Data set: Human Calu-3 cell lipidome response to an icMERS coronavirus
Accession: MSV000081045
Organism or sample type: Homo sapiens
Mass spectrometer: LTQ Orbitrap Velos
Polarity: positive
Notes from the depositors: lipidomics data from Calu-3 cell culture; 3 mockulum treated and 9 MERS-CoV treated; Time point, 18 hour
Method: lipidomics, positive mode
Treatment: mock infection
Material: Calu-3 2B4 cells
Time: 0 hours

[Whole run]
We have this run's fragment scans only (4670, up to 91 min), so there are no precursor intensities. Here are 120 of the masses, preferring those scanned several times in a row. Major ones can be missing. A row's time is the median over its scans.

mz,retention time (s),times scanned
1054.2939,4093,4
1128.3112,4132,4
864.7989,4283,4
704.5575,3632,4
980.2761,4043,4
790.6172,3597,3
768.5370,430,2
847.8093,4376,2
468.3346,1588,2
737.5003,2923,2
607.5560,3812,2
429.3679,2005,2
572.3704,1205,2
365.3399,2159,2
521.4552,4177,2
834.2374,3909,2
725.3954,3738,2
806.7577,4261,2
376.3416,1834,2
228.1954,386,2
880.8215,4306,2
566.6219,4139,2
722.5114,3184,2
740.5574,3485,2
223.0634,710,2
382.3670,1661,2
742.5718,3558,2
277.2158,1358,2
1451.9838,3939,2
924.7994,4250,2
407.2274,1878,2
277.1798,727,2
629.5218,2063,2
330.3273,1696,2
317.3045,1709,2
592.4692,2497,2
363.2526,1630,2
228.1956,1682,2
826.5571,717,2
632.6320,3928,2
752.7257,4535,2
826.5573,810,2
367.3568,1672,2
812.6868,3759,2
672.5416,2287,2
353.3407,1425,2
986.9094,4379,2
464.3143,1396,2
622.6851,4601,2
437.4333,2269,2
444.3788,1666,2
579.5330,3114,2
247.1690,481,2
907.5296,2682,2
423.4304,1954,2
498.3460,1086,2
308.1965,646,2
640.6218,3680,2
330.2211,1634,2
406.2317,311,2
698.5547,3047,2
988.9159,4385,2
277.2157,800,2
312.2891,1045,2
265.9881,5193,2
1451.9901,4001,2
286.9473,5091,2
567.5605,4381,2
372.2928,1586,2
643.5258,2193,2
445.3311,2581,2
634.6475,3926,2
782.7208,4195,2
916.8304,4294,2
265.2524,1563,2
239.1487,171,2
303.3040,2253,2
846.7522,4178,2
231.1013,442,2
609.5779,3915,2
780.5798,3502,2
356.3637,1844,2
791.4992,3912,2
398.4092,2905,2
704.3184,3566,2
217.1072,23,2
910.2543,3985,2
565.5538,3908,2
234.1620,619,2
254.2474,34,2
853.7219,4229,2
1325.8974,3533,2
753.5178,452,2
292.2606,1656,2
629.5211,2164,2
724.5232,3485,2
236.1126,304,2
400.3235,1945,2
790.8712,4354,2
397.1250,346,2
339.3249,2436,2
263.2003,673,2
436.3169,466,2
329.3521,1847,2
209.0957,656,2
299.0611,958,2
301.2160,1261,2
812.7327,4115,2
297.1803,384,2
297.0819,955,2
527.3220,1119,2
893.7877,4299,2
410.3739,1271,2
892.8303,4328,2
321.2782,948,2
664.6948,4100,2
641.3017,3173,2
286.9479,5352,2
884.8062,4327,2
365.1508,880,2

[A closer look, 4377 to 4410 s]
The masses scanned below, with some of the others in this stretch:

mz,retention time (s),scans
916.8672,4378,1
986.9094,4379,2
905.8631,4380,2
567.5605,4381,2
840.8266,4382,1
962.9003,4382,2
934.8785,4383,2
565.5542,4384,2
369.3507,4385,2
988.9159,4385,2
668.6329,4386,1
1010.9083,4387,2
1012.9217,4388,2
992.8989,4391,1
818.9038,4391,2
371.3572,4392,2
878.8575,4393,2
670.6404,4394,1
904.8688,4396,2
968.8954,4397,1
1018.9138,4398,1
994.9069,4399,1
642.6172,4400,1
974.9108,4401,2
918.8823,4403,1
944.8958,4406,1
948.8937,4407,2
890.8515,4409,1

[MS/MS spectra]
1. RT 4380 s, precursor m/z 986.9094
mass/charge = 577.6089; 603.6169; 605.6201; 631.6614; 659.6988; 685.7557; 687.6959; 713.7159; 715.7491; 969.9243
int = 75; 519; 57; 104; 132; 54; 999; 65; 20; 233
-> Ion formula probably C63H120NO6+.

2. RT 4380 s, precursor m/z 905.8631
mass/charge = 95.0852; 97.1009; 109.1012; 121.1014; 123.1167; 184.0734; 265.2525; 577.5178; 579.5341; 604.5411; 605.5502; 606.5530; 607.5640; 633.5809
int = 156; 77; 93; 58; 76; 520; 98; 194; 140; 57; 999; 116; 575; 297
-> Low-mass fragments fit 123.1167 C9H15+, 121.1014 C9H13+, 109.1012 C8H13+, 97.1009 C7H13+, 95.0852 C7H11+.

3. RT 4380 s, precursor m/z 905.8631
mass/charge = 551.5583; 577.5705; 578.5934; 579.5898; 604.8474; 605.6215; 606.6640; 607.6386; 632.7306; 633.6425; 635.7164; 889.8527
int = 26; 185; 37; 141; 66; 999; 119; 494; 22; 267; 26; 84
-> Ion formula probably C57H113N2O5+. This scan alone may not settle the call.
Annotated peaks:
- 605.6215: C41H81O2+
- 607.6386: C41H83O2+

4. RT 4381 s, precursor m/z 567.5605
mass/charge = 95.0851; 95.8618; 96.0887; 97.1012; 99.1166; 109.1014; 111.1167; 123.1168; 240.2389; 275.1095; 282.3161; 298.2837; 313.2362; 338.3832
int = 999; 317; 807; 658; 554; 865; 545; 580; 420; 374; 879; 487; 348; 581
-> Ion formula probably C39H71N2+.
Annotated peaks:
- 95.0851: C7H11+
- 97.1012: C7H13+
- 99.1166: C7H15+
- 109.1014: C8H13+
- 111.1167: C8H15+
- 123.1168: C9H15+
- 282.3161: C19H40N+

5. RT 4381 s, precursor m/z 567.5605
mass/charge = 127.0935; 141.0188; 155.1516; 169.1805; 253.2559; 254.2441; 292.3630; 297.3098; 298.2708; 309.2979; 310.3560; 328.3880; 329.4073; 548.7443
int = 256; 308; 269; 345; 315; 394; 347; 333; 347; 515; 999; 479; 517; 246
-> Ion formula probably C39H71N2+. This scan alone may not settle the call. Much of the strong signal is not assigned to this ion.

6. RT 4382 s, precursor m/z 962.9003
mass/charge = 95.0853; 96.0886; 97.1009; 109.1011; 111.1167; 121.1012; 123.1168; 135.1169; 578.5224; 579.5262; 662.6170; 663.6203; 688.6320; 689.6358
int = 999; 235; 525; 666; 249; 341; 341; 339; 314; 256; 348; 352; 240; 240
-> Ion formula probably C61H118NO6+.

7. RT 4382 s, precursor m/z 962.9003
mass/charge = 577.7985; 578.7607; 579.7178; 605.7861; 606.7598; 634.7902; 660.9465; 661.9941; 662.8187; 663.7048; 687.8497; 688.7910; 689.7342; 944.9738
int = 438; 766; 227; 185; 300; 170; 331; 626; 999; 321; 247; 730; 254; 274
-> Ion formula probably C61H118NO6+. The selected precursor is its M+2 isotope peak.

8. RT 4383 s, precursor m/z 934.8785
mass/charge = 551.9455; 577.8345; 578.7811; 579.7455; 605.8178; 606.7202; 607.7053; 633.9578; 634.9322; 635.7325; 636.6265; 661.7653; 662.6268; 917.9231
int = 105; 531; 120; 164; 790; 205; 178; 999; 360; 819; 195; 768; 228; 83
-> Ion formula probably C59H116NO6+.

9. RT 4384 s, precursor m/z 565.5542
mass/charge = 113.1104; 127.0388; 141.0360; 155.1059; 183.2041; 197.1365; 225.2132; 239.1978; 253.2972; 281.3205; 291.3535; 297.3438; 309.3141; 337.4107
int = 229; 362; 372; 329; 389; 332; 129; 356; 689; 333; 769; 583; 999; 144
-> Ion formula probably C37H73O3+.

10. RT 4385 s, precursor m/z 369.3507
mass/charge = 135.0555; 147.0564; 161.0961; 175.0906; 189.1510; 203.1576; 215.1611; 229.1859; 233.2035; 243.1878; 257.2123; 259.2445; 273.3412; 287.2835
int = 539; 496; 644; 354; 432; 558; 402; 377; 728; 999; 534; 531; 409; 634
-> The ion is C27H45+. This scan alone may not settle the call. Much of the strong signal is not assigned to this ion.

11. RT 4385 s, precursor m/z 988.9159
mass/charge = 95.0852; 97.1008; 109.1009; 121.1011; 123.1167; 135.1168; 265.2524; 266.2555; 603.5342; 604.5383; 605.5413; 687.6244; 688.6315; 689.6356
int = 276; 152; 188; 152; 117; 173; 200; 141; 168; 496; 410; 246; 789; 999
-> Ion formula probably C63H120NO6+. The selected precursor is its M+2 isotope peak.

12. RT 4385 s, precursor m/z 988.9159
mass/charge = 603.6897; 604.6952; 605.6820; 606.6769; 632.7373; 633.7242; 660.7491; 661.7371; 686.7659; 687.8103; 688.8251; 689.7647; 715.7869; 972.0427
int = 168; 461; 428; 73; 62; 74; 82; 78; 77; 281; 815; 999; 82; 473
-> Ion formula probably C63H120NO6+. The selected precursor is its M+2 isotope peak.

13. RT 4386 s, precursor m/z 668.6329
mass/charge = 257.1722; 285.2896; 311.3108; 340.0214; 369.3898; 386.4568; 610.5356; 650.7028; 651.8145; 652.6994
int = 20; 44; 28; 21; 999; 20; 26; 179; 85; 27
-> Ion formula probably C45H82NO2+. This scan alone may not settle the call. Much of the strong signal is not assigned to this ion.

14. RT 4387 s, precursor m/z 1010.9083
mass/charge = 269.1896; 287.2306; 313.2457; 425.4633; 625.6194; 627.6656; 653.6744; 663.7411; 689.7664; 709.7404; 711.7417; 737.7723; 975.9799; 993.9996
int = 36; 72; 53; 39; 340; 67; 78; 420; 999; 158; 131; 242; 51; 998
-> The ion is C65H120NO6+. This scan alone may not settle the call.

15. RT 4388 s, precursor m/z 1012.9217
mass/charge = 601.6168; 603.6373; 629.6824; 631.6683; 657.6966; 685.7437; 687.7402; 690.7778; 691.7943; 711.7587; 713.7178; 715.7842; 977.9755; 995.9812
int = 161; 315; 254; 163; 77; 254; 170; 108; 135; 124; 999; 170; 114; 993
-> Ion formula probably C65H122NO6+.

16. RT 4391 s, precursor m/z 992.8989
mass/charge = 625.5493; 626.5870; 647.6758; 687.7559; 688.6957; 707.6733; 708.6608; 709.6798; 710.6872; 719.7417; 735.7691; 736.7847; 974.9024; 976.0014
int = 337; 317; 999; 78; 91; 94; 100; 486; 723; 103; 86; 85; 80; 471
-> Ion formula probably C65H118NO5+. This scan alone may not settle the call.

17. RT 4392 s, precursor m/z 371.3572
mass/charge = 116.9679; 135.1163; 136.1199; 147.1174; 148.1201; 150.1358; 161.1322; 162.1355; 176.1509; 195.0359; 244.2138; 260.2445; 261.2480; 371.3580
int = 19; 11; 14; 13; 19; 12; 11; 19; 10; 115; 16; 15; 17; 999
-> Low-mass fragments fit 161.1322 C12H17+, 147.1174 C11H15+, 135.1163 C10H15+.

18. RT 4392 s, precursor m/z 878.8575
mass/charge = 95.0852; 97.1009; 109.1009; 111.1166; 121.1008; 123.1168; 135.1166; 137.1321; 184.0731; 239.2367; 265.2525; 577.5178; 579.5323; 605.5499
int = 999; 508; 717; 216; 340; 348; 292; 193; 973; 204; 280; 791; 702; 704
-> Low-mass fragments fit 137.1321 C10H17+, 135.1166 C10H15+, 123.1168 C9H15+, 121.1008 C9H13+, 111.1166 C8H15+, 109.1009 C8H13+, 97.1009 C7H13+, 95.0852 C7H11+.

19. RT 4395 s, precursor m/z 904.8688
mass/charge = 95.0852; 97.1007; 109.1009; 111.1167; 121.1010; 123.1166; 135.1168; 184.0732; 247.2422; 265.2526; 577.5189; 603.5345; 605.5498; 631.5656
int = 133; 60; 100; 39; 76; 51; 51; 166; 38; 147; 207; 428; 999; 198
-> Ion formula probably C58H114NO5+.
Annotated peaks:
- 95.0852: C7H11+
- 97.1007: C7H13+
- 109.1009: C8H13+
- 121.1010: C9H13+
- 123.1166: C9H15+
- 135.1168: C10H15+
- 265.2526: C18H33O+
- 577.5189: C37H69O4+
- 605.5498: C39H73O4+

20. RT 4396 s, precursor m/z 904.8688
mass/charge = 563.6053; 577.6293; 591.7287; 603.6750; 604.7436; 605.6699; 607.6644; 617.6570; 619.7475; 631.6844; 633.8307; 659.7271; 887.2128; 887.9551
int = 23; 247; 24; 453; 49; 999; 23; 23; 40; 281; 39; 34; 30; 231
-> Ion formula probably C58H114NO5+. This scan alone may not settle the call.

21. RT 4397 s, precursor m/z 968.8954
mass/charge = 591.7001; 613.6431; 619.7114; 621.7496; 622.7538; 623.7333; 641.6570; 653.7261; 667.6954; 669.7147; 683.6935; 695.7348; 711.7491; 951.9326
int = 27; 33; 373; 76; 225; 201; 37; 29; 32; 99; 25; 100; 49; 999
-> Ion formula probably C63H118NO5+. This scan alone may not settle the call. Much of the strong signal is not assigned to this ion.

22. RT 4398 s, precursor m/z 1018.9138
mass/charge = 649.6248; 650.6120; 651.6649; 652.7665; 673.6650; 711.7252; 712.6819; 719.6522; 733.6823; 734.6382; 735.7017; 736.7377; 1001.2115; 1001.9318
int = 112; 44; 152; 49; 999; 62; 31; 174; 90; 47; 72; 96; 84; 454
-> Ion formula probably C67H120NO5+.
Annotated peaks:
- 649.6248: C46H81O+
- 651.6649: C43H87O3+
- 673.6650: C49H85+
- 719.6522: C46H87O5+
- 733.6823: C51H89O2+
- 735.7017: C51H91O2+

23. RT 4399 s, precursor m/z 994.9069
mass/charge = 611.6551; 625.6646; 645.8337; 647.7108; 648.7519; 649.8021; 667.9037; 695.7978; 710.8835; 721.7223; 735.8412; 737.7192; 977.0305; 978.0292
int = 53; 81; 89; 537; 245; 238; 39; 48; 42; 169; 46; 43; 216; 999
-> Ion formula probably C65H118NO5+. The selected precursor is its M+2 isotope peak.

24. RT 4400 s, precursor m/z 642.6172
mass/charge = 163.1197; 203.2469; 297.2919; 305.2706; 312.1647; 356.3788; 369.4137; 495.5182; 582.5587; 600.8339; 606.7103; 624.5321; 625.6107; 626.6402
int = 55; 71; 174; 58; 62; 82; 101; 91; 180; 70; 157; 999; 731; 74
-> Ion formula probably C43H80NO2+.

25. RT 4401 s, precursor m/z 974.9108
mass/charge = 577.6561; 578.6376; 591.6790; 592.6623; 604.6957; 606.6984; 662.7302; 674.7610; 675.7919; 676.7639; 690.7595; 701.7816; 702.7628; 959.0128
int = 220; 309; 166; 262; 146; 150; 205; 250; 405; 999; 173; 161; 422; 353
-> Ion formula probably C62H120NO6+.

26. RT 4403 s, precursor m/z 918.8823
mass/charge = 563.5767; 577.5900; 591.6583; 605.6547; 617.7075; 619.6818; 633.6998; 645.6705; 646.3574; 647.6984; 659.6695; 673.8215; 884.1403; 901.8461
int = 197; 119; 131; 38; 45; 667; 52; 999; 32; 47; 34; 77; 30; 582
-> Ion formula probably C59H116NO5+. This scan alone may not settle the call.

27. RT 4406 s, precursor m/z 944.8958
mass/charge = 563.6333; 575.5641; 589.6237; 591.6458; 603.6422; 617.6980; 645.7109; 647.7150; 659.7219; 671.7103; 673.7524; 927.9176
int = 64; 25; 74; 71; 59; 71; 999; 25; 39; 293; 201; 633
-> Ion formula probably C61H118NO5+. This scan alone may not settle the call.

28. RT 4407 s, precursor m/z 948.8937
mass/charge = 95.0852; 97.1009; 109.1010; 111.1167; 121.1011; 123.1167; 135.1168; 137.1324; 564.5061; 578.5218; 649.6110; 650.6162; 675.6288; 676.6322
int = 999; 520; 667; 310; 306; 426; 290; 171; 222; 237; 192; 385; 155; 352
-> Ion C60H118NO6+, likely [M+NH4]+ of C60H114O6; structure open.
Annotated peaks:
- 95.0852: C7H11+
- 97.1009: C7H13+
- 109.1010: C8H13+
- 111.1167: C8H15+
- 121.1011: C9H13+
- 123.1167: C9H15+
- 135.1168: C10H15+
- 137.1324: C10H17+
- 649.6110: C42H81O4+
- 675.6288: C44H83O4+

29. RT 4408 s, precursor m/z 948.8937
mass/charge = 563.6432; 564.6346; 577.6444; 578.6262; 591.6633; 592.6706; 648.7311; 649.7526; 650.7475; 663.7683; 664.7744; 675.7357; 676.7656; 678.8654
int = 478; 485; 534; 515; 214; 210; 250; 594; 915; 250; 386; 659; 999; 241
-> The ion is C60H118NO6+.

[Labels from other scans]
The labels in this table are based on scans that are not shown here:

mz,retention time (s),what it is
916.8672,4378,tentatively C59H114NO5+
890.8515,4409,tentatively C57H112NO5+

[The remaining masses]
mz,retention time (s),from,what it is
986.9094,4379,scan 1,tentatively C63H120NO6+
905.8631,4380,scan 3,tentatively C57H113N2O5+
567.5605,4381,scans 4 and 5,tentatively C39H71N2+
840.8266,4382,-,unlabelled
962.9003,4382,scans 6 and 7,perhaps an isotope peak of C61H118NO6+
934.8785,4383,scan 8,tentatively C59H116NO6+
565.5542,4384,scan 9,tentatively C37H73O3+
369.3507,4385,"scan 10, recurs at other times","probably C27H45+ (the spectrum may be mixed) (perhaps background, or a peak's tail)"
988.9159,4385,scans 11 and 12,perhaps an isotope peak of C63H120NO6+
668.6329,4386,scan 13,tentatively C45H82NO2+ (the spectrum may be mixed)
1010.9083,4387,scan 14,probably C65H120NO6+
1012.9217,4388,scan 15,tentatively C65H122NO6+
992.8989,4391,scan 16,tentatively C65H118NO5+
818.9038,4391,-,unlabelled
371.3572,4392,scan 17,unlabelled
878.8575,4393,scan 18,unlabelled
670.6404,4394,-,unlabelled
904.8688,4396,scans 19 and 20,tentatively C58H114NO5+
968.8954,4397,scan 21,tentatively C63H118NO5+ (the spectrum may be mixed)
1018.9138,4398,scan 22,tentatively C67H120NO5+
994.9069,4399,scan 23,perhaps an isotope peak of C65H118NO5+
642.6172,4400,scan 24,tentatively C43H80NO2+
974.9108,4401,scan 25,tentatively C62H120NO6+
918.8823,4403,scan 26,tentatively C59H116NO5+
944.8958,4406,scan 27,tentatively C61H118NO5+
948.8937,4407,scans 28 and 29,probably C60H114O6 [M+NH4]+